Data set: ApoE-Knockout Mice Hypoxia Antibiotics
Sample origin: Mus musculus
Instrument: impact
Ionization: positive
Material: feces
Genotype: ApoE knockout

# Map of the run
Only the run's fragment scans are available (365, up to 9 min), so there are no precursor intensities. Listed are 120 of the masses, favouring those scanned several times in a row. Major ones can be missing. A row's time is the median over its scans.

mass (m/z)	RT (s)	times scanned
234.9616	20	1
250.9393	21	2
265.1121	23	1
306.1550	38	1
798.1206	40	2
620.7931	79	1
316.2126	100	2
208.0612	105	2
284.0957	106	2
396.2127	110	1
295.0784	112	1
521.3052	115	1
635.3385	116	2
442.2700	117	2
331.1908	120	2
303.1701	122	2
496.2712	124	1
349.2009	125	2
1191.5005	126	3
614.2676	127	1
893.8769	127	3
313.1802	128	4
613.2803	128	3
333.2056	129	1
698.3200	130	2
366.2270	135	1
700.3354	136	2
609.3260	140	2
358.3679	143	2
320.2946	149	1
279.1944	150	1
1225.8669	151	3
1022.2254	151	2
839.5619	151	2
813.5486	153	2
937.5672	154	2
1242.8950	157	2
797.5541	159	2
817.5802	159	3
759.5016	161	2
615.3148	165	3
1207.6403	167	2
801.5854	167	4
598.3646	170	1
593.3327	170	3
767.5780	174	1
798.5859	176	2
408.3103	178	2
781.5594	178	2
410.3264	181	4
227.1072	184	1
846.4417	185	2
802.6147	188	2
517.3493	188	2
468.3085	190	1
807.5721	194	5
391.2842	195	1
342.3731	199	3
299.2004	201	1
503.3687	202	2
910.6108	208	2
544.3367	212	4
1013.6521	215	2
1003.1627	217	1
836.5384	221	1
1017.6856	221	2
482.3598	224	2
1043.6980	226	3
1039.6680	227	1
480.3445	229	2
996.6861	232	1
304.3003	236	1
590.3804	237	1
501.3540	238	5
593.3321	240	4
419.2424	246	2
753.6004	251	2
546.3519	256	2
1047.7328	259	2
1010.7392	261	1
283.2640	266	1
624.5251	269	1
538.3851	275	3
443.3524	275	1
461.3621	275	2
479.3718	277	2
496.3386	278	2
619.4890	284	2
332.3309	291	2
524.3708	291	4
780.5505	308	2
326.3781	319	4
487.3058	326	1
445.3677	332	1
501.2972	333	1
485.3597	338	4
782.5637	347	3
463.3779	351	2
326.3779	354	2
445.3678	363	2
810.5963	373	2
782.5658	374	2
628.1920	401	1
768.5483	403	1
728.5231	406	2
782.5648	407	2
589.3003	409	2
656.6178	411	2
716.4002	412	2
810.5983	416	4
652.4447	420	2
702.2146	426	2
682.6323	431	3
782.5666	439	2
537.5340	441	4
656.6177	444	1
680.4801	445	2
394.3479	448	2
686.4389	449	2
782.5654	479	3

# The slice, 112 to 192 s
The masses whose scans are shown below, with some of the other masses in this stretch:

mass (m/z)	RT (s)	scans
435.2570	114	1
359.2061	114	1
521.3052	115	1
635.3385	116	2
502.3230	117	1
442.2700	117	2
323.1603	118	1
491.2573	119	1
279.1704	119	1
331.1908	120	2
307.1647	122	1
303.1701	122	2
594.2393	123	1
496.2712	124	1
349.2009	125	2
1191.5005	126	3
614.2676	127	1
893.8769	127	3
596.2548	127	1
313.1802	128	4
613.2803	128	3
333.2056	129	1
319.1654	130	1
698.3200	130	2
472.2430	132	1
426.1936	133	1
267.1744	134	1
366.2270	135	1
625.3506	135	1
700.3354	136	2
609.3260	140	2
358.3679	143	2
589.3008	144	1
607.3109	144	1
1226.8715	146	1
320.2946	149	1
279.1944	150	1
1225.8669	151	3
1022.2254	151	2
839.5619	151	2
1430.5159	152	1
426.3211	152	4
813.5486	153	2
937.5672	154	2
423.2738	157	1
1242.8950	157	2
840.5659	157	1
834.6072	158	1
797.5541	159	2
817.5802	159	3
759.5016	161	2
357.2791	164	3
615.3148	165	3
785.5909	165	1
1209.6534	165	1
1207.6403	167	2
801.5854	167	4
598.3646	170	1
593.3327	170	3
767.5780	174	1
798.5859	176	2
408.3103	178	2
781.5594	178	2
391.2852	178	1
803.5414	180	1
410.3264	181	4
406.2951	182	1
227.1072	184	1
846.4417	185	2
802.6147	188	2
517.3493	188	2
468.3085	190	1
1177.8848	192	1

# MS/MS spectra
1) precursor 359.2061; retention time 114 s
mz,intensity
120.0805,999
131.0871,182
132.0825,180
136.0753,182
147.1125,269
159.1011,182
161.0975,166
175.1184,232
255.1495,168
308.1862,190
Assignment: Fragments with one fitting formula: 147.1125 C6H15N2O2+, 120.0805 C8H10N+. Possible markers: 120.0805 (phenylalanine immonium).

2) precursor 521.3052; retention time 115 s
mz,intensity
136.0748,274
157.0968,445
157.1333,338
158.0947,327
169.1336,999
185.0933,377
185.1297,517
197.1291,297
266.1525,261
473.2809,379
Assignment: Unassigned.

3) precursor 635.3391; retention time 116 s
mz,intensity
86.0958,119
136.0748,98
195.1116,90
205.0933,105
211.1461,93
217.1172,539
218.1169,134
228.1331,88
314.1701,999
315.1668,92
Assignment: Ion C30H47N6O9+, likely [M+H]+ of C30H46N6O9; structure open. This scan alone may not settle the call. Confidence 0.88.
Chance of each structure for C30H46N6O9 [M+H]+:
11% CC(C)CC(NC(=O)C1CCCN1C(=O)C1CCC(=O)N1)C(=O)N1CCCC1C(=O)N1CCCC1C(=O)NC(C(=O)O)C(C)O (in silico)
89% not listed
Annotated peaks:
86.0958 C5H12N+
205.0933 C6H13N4O4+
218.1169 C13H16NO2+

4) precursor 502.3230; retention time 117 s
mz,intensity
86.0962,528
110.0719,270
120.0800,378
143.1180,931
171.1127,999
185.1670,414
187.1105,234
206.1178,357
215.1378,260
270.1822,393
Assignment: Tentative composition C23H44N5O7+. Confidence 0.75.
Annotated peaks:
86.0962 C5H12N+
110.0719 C5H8N3+
120.0800 C8H10N+
143.1180 C7H15N2O+
171.1127 C8H15N2O2+
187.1105 C11H13N3+•
206.1178 C12H16NO2+
270.1822 C13H24N3O3+

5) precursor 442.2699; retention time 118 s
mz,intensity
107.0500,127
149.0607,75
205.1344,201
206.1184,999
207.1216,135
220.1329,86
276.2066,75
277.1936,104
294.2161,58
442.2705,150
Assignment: Ion C25H36N3O4+, likely [M+H]+ of C25H35N3O4; structure open. Confidence 0.85.
Chance of each structure for C25H35N3O4 [M+H]+:
11% NCCCCN(CCCNC(=O)CCc1ccc(O)cc1)C(=O)CCc1ccc(O)cc1 (in silico)
5% O=C(CCc1ccc(O)cc1)NCCCCNCCCNC(=O)CCc1ccc(O)cc1 (in silico)
84% not listed
Annotated peaks:
107.0500 C7H7O+
149.0607 C9H9O2+
205.1344 C12H17N2O+
206.1184 C12H16NO2+
220.1329 C13H18NO2+
276.2066 C16H26N3O+
294.2161 C16H28N3O2+
442.2705 precursor

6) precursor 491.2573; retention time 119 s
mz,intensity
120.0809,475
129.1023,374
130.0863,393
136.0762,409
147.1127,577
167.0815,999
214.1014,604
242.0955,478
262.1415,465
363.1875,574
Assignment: Fragments with one fitting formula: 147.1127 C6H15N2O2+, 120.0809 C8H10N+. Possible markers: 120.0809 (phenylalanine immonium).

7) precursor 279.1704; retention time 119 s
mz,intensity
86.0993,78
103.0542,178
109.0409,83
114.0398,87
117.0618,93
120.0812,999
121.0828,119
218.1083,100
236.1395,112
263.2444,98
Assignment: Ion C15H23N2O3+, likely [M+H]+ of C15H22N2O3; structure open. Confidence 0.82. Likely class: Carboxylic acids and derivatives.
Annotated peaks:
103.0542 C8H7+
109.0409 C5H5N2O+
120.0812 C8H10N+
236.1395 C14H20O3+•

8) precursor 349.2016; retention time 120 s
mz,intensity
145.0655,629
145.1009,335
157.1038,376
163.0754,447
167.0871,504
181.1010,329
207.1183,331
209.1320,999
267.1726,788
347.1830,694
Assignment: Fragments with one fitting formula: 145.1009 C11H13+.

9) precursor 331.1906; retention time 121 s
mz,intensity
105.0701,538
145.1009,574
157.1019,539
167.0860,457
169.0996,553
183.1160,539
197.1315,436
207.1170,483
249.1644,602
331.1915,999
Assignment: The ion is C20H27O4+. This scan alone may not settle the call. Confidence 0.95.
Annotated peaks:
105.0701 C8H9+
145.1009 C11H13+
157.1019 C12H13+
167.0860 C13H11+
183.1160 C14H15+
197.1315 C15H17+
249.1644 C19H21+
331.1915 precursor

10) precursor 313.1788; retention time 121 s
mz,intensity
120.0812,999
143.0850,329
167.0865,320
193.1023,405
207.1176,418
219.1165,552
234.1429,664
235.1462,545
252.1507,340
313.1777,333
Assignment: Fragments with one fitting formula: 120.0812 C8H10N+. Possible markers: 120.0812 (phenylalanine immonium).

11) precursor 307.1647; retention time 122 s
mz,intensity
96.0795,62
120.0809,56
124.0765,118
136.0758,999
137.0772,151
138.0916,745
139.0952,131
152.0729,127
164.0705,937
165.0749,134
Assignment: Tentative composition C16H23N2O4+. This scan alone may not settle the call. Confidence 0.73.
Annotated peaks:
120.0809 C8H10N+
124.0765 C7H10NO+
136.0758 C8H10NO+
138.0916 C8H12NO+
164.0705 C9H10NO2+

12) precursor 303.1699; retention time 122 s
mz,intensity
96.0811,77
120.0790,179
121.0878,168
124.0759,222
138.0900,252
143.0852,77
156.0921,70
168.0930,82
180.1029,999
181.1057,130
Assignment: Tentative composition C17H23N2O3+. Confidence 0.67.
Annotated peaks:
96.0811 C6H10N+
121.0878 C8H11N+•
124.0759 C7H10NO+
143.0852 C11H11+
180.1029 C10H14NO2+

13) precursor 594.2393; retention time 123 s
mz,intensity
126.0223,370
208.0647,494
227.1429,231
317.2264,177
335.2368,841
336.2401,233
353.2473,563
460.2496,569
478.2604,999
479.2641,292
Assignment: Ion C26H44NO10S2+, likely [M+H]+ of C26H43NO10S2; structure open. Confidence 0.86.
Chance of each structure for C26H43NO10S2 [M+H]+:
4% CC(CCC(=O)NCCS(=O)(=O)O)C1CCC2C3C(=O)CC4CC(OS(=O)(=O)O)CCC4(C)C3CC(O)C12C (in silico)
3% CC(CCC(=O)NCCS(=O)(=O)O)C1CCC2C3C(OS(=O)(=O)O)CC4CC(=O)CCC4(C)C3CC(O)C12C (in silico)
3% CC(CCC(=O)NCCS(=O)(=O)O)C1CCC2C3C(O)CC4CC(=O)CCC4(C)C3CC(OS(=O)(=O)O)C12C (in silico)
90% not listed
Annotated peaks:
126.0223 C2H8NO3S+
208.0647 C7H14NO4S+
227.1429 C16H19O+
317.2264 C24H29+
335.2368 C24H31O+
353.2473 C24H33O2+
460.2496 C23H40O7S+•

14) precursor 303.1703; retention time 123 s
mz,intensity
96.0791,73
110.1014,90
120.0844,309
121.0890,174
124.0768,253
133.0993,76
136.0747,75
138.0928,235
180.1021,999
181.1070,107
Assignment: Tentative composition C17H23N2O3+. Confidence 0.52.
Annotated peaks:
121.0890 C8H11N+•
124.0768 C7H10NO+
180.1021 C10H14NO2+

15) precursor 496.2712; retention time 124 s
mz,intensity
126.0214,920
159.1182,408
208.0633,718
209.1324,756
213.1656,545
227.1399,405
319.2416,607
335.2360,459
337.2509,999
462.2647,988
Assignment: Likely CC(CCC(=O)NCCS(=O)(=O)O)C1CCC2C3C(O)CC4CC(O)CCC4(C)C3CC(=O)C12C or a close isomer (C26H43NO7S, [M+H-H2O]+). Confidence 0.74.
Annotated peaks:
126.0214 C2H8NO3S+
159.1182 C12H15+
208.0633 C7H14NO4S+
209.1324 C16H17+
213.1656 C16H21+
319.2416 C24H31+
335.2360 C24H31O+
337.2509 C24H33O+

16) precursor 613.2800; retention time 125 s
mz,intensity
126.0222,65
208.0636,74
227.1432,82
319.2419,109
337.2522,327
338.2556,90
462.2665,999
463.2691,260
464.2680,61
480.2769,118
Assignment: [M+NH4]+ of C26H45NO10S2; a weak lead is 3-Sulfocholyltaurine, CC(CCC(=O)NCCS(=O)(=O)O)C1CCC2C3C(O)CC4CC(OS(=O)(=O)O)CCC4(C)C3CC(O)C12C or something close to it. Confidence 0.52.
Chance of each structure for C26H45NO10S2 [M+NH4]+:
28% 3-Sulfocholyltaurine, CC(CCC(=O)NCCS(=O)(=O)O)C1CCC2C3C(O)CC4CC(OS(=O)(=O)O)CCC4(C)C3CC(O)C12C
14% CC(CCC(=O)NCCS(=O)(=O)O)C1CCC2C3C(OS(=O)(=O)O)CC4CC(O)CCC4(C)C3CC(O)C12C
3% CC(CCC(=O)NCCS(=O)(=O)O)C1CCC2C3C(O)CC4CC(O)CCC4(C)C3CC(OS(=O)(=O)O)C12C (in silico)
55% not listed
Annotated peaks:
126.0222 C2H8NO3S+
208.0636 C7H14NO4S+
227.1432 C16H19O+

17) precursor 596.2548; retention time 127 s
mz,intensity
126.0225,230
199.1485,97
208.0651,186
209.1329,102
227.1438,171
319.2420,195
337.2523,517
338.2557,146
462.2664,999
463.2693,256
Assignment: Comes out with scan 16, and together they fit one molecule, C26H45NO10S2, as [M+NH4]+ there and [M+H]+ here. [M+H]+ of C26H45NO10S2; a weak lead is 3-Sulfocholyltaurine, CC(CCC(=O)NCCS(=O)(=O)O)C1CCC2C3C(O)CC4CC(OS(=O)(=O)O)CCC4(C)C3CC(O)C12C or something close to it. Confidence 0.53.
Chance of each structure for C26H45NO10S2 [M+H]+:
40% 3-Sulfocholyltaurine, CC(CCC(=O)NCCS(=O)(=O)O)C1CCC2C3C(O)CC4CC(OS(=O)(=O)O)CCC4(C)C3CC(O)C12C
13% CC(CCC(=O)NCCS(=O)(=O)O)C1CCC2C3C(OS(=O)(=O)O)CC4CC(O)CCC4(C)C3CC(O)C12C
6% CC(CCC(=O)NCCS(=O)(=O)O)C1CCC2C3C(OS(=O)(=O)O)C(O)C4CC(O)CCC4(C)C3CCC12C
41% not listed
Annotated peaks:
126.0225 C2H8NO3S+
199.1485 C15H19+
208.0651 C7H14NO4S+
209.1329 C16H17+
227.1438 C16H19O+
319.2420 C24H31+
337.2523 C24H33O+

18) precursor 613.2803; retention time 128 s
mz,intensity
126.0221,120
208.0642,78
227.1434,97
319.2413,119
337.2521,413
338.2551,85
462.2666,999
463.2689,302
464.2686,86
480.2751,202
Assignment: [M+NH4]+ of C26H45NO10S2; a weak lead is 3-Sulfocholyltaurine, CC(CCC(=O)NCCS(=O)(=O)O)C1CCC2C3C(O)CC4CC(OS(=O)(=O)O)CCC4(C)C3CC(O)C12C or something close to it. Confidence 0.52.
Chance of each structure for C26H45NO10S2 [M+NH4]+:
28% 3-Sulfocholyltaurine, CC(CCC(=O)NCCS(=O)(=O)O)C1CCC2C3C(O)CC4CC(OS(=O)(=O)O)CCC4(C)C3CC(O)C12C
14% CC(CCC(=O)NCCS(=O)(=O)O)C1CCC2C3C(OS(=O)(=O)O)CC4CC(O)CCC4(C)C3CC(O)C12C
3% CC(CCC(=O)NCCS(=O)(=O)O)C1CCC2C3C(O)CC4CC(O)CCC4(C)C3CC(OS(=O)(=O)O)C12C (in silico)
55% not listed
Annotated peaks:
126.0221 C2H8NO3S+
208.0642 C7H14NO4S+
227.1434 C16H19O+

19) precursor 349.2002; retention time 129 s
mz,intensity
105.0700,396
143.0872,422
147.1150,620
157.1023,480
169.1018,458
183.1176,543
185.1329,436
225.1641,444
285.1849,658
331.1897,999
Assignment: Ion C20H29O5+, likely [M+H]+ of C20H28O5; structure open. Confidence 0.91.
Chance of each structure for C20H28O5 [M+H]+:
10% CC1C(O)CC23COC(=O)C2=CCCC3C1(C)CCC1COC(=O)C1
90% not listed
Annotated peaks:
105.0700 C8H9+
157.1023 C12H13+
169.1018 C13H13+
183.1176 C14H15+
185.1329 C14H17+
225.1641 C17H21+
285.1849 C19H25O2+ loss of CH2O2 + H2O
331.1897 C20H27O4+ loss of H2O

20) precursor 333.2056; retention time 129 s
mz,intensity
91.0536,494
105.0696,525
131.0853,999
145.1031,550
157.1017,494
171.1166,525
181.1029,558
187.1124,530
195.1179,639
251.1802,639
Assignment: Ion C20H29O4+, likely [M+H]+ of C20H28O4; structure open.

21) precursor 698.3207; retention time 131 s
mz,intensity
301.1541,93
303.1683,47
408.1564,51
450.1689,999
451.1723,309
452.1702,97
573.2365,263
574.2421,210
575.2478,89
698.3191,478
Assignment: Ion C35H48N5O8S+, likely [M+H]+ of C35H47N5O8S; structure open. Confidence 0.74.
Chance of each structure for C35H47N5O8S [M+H]+:
15% C=CC1=C(C)C(Cc2[nH]c(Cc3[nH]c(CC4NC(=O)C(CC)=C4C)c(C)c3CCC(=O)O)c(CCC(=O)NCCS(=O)(=O)O)c2C)NC1=O (in silico)
85% not listed
Annotated peaks:
452.1702 C25H26NO7+
573.2365 C28H37N4O7S+
698.3191 precursor

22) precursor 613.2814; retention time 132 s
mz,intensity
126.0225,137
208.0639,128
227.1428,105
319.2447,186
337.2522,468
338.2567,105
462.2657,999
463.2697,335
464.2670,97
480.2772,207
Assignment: [M+NH4]+ of C26H45NO10S2; a weak lead is 3-Sulfocholyltaurine, CC(CCC(=O)NCCS(=O)(=O)O)C1CCC2C3C(O)CC4CC(OS(=O)(=O)O)CCC4(C)C3CC(O)C12C or something close to it. Confidence 0.52. Likely class: Steroids and steroid derivatives.
Chance of each structure for C26H45NO10S2 [M+NH4]+:
28% 3-Sulfocholyltaurine, CC(CCC(=O)NCCS(=O)(=O)O)C1CCC2C3C(O)CC4CC(OS(=O)(=O)O)CCC4(C)C3CC(O)C12C
14% CC(CCC(=O)NCCS(=O)(=O)O)C1CCC2C3C(OS(=O)(=O)O)CC4CC(O)CCC4(C)C3CC(O)C12C
3% CC(CCC(=O)NCCS(=O)(=O)O)C1CCC2C3C(O)CC4CC(O)CCC4(C)C3CC(OS(=O)(=O)O)C12C (in silico)
55% not listed
Annotated peaks:
126.0225 C2H8NO3S+
208.0639 C7H14NO4S+
227.1428 C16H19O+

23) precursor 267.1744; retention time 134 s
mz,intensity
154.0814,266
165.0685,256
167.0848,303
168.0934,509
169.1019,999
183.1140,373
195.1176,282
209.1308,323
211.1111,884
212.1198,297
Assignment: Tentative composition C19H23O+. Confidence 0.85.
Annotated peaks:
167.0848 C13H11+
168.0934 C13H12+•
169.1019 C13H13+ loss of C6H10O
195.1176 C15H15+ loss of C4H8O
211.1111 C15H15O+ loss of C4H8
212.1198 C15H16O+•

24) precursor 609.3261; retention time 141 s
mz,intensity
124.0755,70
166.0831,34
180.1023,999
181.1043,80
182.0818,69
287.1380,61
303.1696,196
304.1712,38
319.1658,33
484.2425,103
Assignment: Ion C33H45N4O7+, likely [M+H]+ of C33H44N4O7; structure open. Confidence 0.84.
Annotated peaks:
124.0755 C7H10NO+
180.1023 C10H14NO2+
182.0818 C9H12NO3+
287.1380 C16H19N2O3+
303.1696 C17H23N2O3+
484.2425 C26H34N3O6+

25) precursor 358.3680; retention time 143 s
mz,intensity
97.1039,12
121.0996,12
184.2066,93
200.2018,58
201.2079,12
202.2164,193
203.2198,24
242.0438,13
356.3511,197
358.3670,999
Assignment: Ion C22H48NO2+, likely [M]+ of C22H48NO2; structure open. Confidence 0.85.
Chance of each structure for C22H48NO2 [M]+:
19% C[N+](C)(CCCCCCCCCCO)CCCCCCCCCCO (in silico)
81% not listed
Annotated peaks:
184.2066 C12H26N+
200.2018 C12H26NO+
202.2164 C12H28NO+
358.3670 precursor

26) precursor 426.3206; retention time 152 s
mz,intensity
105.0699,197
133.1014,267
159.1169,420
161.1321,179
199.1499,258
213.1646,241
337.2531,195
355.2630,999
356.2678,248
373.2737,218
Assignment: [M+NH4]+ of C24H40O5: Muricholic acid, CC(CCC(=O)O)C1CCC2C3C(O)C(O)C4CC(O)CCC4(C)C3CCC12C, or an isomer much like it. Confidence 0.93. Likely class: Steroids and steroid derivatives.
Chance of each structure for C24H40O5 [M+NH4]+:
48% Muricholic acid, CC(CCC(=O)O)C1CCC2C3C(O)C(O)C4CC(O)CCC4(C)C3CCC12C
9% 3beta,5alpha,6beta-Trihydroxycholan-24-oic Acid, CC(CCC(=O)O)C1CCC2C3CC(O)C4(O)CC(O)CCC4(C)C3CCC12C
8% 3a,4b,7a-trihydroxy-5b-cholanoic acid, CC(CCC(=O)O)C1CCC2C3C(O)CC4C(O)C(O)CCC4(C)C3CCC12C
5% CC(CCC(=O)O)C1CCC2C3C(O)CC4CC(O)CCC4(C)C3C(O)CC12C
4% CC(CCC(=O)O)C1CC(O)C2C3CCC4CC(O)CCC4(C)C3C(O)CC12C
26% not listed
Annotated peaks:
105.0699 C8H9+
133.1014 C10H13+
159.1169 C12H15+
161.1321 C12H17+
199.1499 C15H19+
213.1646 C16H21+
337.2531 C24H33O+
355.2630 C24H35O2+
373.2737 C24H37O3+ loss of 2 H2O + NH3

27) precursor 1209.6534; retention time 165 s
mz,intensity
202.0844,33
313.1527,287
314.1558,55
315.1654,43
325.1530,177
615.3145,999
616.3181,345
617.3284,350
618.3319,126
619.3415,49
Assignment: Tentative composition C66H88N8NaO12+. The selected precursor is its M+2 isotope peak.

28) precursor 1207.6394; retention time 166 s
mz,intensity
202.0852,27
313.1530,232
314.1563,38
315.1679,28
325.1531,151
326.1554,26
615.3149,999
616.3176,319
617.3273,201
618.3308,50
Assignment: The ion is C66H88N8NaO12+. Much of the strong signal is not assigned to this ion.

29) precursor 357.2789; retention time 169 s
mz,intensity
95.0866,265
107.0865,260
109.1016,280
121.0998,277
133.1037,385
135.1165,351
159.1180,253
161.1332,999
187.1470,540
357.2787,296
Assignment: The ion is C24H37O2+. Possibly formed in the source.

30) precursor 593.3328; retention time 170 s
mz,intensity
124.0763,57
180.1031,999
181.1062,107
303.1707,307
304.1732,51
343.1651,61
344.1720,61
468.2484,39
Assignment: [M+H]+ of C33H44N4O6; best candidate, uncertain: Urobilinogen, CCC1=C(C)C(Cc2[nH]c(Cc3[nH]c(CC4NC(=O)C(C)=C4CC)c(C)c3CCC(=O)O)c(CCC(=O)O)c2C)NC1=O. Confidence 0.65.
Chance of each structure for C33H44N4O6 [M+H]+:
65% Urobilinogen, CCC1=C(C)C(Cc2[nH]c(Cc3[nH]c(CC4NC(=O)C(C)=C4CC)c(C)c3CCC(=O)O)c(CCC(=O)O)c2C)NC1=O
6% CCC1=C(C)C(Cc2[nH]c(Cc3[nH]c(CC4NC(=O)C(CC)=C4C)c(C)c3CCC(=O)O)c(CCC(=O)O)c2C)NC1=O
29% not listed
Annotated peaks:
124.0763 C7H10NO+
180.1031 C10H14NO2+
303.1707 C17H23N2O3+
343.1651 C19H23N2O4+

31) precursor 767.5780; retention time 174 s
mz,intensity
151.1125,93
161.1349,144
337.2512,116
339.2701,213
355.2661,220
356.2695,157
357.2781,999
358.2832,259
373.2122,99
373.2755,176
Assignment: [M+H]+ of C48H78O7; a weak lead is CC(CCC(=O)OC1CCC2(C)C(C1)CC(O)C1C2CCC2(C)C(C(C)CCC(=O)O)CCC12)C1CCC2C3C(O)CC4CC(O)CCC4(C)C3CCC12C or something close to it. Confidence 0.50.
Annotated peaks:
151.1125 C10H15O+
337.2512 C24H33O+
339.2701 C24H35O+
355.2661 C24H35O2+
356.2695 C24H36O2+•
357.2781 C24H37O2+
373.2755 C24H37O3+

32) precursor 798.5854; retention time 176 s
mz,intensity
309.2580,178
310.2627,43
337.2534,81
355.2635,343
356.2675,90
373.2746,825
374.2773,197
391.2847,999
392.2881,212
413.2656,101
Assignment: Tentative composition C48H80NO8+. Another ion of the same compound would help confirm this. Confidence 0.88.
Annotated peaks:
309.2580 C23H33+
337.2534 C24H33O+
355.2635 C24H35O2+
373.2746 C24H37O3+
391.2847 C24H39O4+

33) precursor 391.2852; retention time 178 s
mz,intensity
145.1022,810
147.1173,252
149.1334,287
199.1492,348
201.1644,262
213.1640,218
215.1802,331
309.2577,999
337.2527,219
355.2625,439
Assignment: Neutral formula C24H38O4 ([M+H]+); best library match 12-Ketolithocholic acid, SMILES CC(CCC(=O)O)C1CCC2C3CCC4CC(O)CCC4(C)C3CC(=O)C12C.
Annotated peaks:
145.1022 C11H13+
147.1173 C11H15+
149.1334 C11H17+
199.1492 C15H19+
201.1644 C15H21+
213.1640 C16H21+
215.1802 C16H23+
309.2577 C23H33+
337.2527 C24H33O+ loss of 3 H2O
355.2625 C24H35O2+ loss of 2 H2O

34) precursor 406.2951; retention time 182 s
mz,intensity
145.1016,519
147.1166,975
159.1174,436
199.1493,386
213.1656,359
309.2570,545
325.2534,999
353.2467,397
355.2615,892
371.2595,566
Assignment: Ion C24H40NO4+, likely [M+NH4]+ of C24H36O4; structure open. Confidence 0.85. Likely class: Steroids and steroid derivatives.
Chance of each structure:
49% 3,12-Diketocholanic acid, CC(CCC(=O)O)C1CCC2C3CCC4CC(=O)CCC4(C)C3CC(=O)C12C as [M+NH4]+
4% CC(CCC(N)=O)C1CCC2C3C(O)CC4CC(O)CCC4(C)C3CC(=O)C12C as [M+H]+
3% 7,12-Dioxo-5beta-cholan-24-oic acid, CC(CCC(=O)O)C1CCC2C3C(=O)CC4CCCCC4(C)C3CC(=O)C12C as [M+NH4]+
44% not listed
Annotated peaks:
145.1016 C11H13+
147.1166 C11H15+
159.1174 C12H15+
199.1493 C15H19+
213.1656 C16H21+
309.2570 C23H33+
325.2534 C23H33O+
353.2467 C24H33O2+ loss of 2 H2O + NH3
371.2595 C24H35O3+ loss of H2O + NH3

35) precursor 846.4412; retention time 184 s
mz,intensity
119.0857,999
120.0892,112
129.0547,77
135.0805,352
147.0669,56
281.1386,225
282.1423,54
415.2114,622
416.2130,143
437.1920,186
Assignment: Tentative composition C48H64NO12+. Another ion of the same compound would help confirm this. Confidence 0.69.
Annotated peaks:
119.0857 C9H11+
129.0547 C6H9O3+
135.0805 C9H11O+
281.1386 C15H21O5+
415.2114 C24H31O6+
437.1920 C33H25O+

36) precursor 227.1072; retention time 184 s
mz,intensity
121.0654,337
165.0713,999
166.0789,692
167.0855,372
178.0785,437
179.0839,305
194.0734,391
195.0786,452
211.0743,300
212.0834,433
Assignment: [M+H]+ of C15H14O2; best candidate, uncertain: Pinosylvin methyl ether, COc1cc(O)cc(C=Cc2ccccc2)c1. Confidence 0.61.
Chance of each structure for C15H14O2 [M+H]+:
61% Pinosylvin methyl ether, COc1cc(O)cc(C=Cc2ccccc2)c1
6% 5-methoxy-2-[(E)-2-phenylethenyl]phenol, COc1ccc(C=Cc2ccccc2)c(O)c1
33% not listed
Annotated peaks:
121.0654 C8H9O+
165.0713 C13H9+ loss of C2H6O2
166.0789 C13H10+•
167.0855 C13H11+ loss of C2H4O2
178.0785 C14H10+•
194.0734 C14H10O+•
211.0743 C14H11O2+ loss of CH4
212.0834 C14H12O2+•

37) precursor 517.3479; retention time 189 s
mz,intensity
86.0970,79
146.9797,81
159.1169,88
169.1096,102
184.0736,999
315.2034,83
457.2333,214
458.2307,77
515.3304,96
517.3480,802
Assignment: Fragments with one fitting formula: 159.1169 C12H15+, 86.0970 C5H12N+.

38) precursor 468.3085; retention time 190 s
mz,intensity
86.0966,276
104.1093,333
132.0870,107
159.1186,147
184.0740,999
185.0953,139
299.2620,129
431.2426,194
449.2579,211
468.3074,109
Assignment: Tentative composition C22H47NO7P+. Confidence 0.89. Likely class: Glycerophospholipids.
Annotated peaks:
86.0966 C5H12N+
184.0740 C5H15NO4P+
299.2620 C21H33N+•
468.3074 precursor

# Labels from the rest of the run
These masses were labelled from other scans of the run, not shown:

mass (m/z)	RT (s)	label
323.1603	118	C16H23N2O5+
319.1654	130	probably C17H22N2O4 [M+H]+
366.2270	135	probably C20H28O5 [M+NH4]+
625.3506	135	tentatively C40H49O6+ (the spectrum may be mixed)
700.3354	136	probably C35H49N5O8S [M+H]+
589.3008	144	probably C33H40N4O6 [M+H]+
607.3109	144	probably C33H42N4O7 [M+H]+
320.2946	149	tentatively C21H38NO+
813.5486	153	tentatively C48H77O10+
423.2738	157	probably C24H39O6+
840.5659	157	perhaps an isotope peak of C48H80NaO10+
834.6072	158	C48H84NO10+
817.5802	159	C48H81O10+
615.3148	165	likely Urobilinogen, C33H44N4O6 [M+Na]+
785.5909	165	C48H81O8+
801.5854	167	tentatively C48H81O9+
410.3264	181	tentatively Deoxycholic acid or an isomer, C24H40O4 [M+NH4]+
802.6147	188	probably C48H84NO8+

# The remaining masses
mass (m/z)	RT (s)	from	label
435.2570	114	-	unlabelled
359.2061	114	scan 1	unlabelled
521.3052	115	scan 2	unlabelled
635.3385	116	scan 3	probably C30H46N6O9 [M+H]+
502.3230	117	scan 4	tentatively C23H44N5O7+
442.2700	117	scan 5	probably C25H35N3O4 [M+H]+
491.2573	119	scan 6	unlabelled
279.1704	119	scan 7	probably C15H22N2O3 [M+H]+
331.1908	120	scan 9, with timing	probably [M+H-H2O]+ of the molecule that gives 349.2009 (C20H28O5)
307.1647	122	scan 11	tentatively C16H23N2O4+
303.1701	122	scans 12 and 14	tentatively C17H23N2O3+
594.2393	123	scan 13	probably C26H43NO10S2 [M+H]+
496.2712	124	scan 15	likely CC(CCC(=O)NCCS(=O)(=O)O)C1CCC2C3C(O)CC4CC(O)CCC4(C)C3CC(=O)C12C or an isomer, C26H43NO7S [M+H-H2O]+
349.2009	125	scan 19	probably C20H28O5 [M+H]+
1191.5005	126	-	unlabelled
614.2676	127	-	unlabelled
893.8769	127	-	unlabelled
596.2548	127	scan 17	tentatively 3-Sulfocholyltaurine or an isomer, C26H45NO10S2 [M+H]+
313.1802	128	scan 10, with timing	probably [M+H-2H2O]+ of the molecule that gives 349.2009 (C20H28O5)
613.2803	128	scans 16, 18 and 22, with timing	probably [M+NH4]+ of the molecule that gives 596.2548 (tentatively 3-Sulfocholyltaurine or an isomer)
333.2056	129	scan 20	probably C20H28O4 [M+H]+
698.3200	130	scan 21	probably C35H47N5O8S [M+H]+
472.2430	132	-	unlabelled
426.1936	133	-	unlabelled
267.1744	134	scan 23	tentatively C19H23O+
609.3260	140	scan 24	probably C33H44N4O7 [M+H]+
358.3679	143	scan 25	probably C22H48NO2 [M]+
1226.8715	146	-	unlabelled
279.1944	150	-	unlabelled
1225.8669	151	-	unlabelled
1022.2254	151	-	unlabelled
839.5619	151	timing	probably [2M+Na]+ of the molecule that gives 426.3211 (Muricholic acid or an isomer)
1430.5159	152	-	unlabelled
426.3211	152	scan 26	Muricholic acid or an isomer, C24H40O5 [M+NH4]+
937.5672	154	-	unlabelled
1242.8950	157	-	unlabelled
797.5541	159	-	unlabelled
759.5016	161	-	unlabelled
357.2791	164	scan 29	probably C24H37O2+
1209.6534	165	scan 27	perhaps an isotope peak of C66H88N8NaO12+
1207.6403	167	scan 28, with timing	probably [2M+Na]+ of the molecule that gives 615.3148 (likely Urobilinogen)
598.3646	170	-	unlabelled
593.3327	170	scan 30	tentatively Urobilinogen, C33H44N4O6 [M+H]+
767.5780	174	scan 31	tentatively CC(CCC(=O)OC1CCC2(C)C(C1)CC(O)C1C2CCC2(C)C(C(C)CCC(=O)O)CCC12)C1CCC2C3C(O)CC4CC(O)CCC4(C)C3CCC12C or an isomer, C48H78O7 [M+H]+
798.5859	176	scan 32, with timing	probably [2M+NH4]+ of the molecule that gives 391.2852 (putatively 12-Ketolithocholic acid)
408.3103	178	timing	probably [M+NH4]+ of the molecule that gives 391.2852 (putatively 12-Ketolithocholic acid)
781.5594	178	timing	probably [2M+H]+ of the molecule that gives 391.2852 (putatively 12-Ketolithocholic acid)
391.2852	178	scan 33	putatively 12-Ketolithocholic acid, C24H38O4 [M+H]+
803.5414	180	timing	probably [2M+Na]+ of the molecule that gives 391.2852 (putatively 12-Ketolithocholic acid)
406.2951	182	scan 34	probably C24H36O4 [M+NH4]+
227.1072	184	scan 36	tentatively Pinosylvin methyl ether, C15H14O2 [M+H]+
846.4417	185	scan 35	tentatively C48H64NO12+
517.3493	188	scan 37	unlabelled
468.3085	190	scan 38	tentatively C22H47NO7P+
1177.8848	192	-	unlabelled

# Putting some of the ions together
- At 125 s, 3 masses probably come from one molecule, C20H28O5: 349.2009 [M+H]+, 331.1908 [M+H-H2O]+ and 313.1802 [M+H-2H2O]+.
- At 127 s, 2 masses probably come from one molecule, tentatively 3-Sulfocholyltaurine or an isomer (C26H45NO10S2): 596.2548 [M+H]+ and 613.2803 [M+NH4]+.
- At 152 s, 2 masses probably come from one molecule, Muricholic acid or an isomer (C24H40O5): 426.3211 [M+NH4]+ and 839.5619 [2M+Na]+.
- At 165 s, 2 masses probably come from one molecule, likely Urobilinogen (C33H44N4O6): 615.3148 [M+Na]+ and 1207.6403 [2M+Na]+.
- At 178 s, 5 masses probably come from one molecule, putatively 12-Ketolithocholic acid (C24H38O4): 391.2852 [M+H]+, 408.3103 [M+NH4]+, 781.5594 [2M+H]+, 803.5414 [2M+Na]+ and 798.5859 [2M+NH4]+.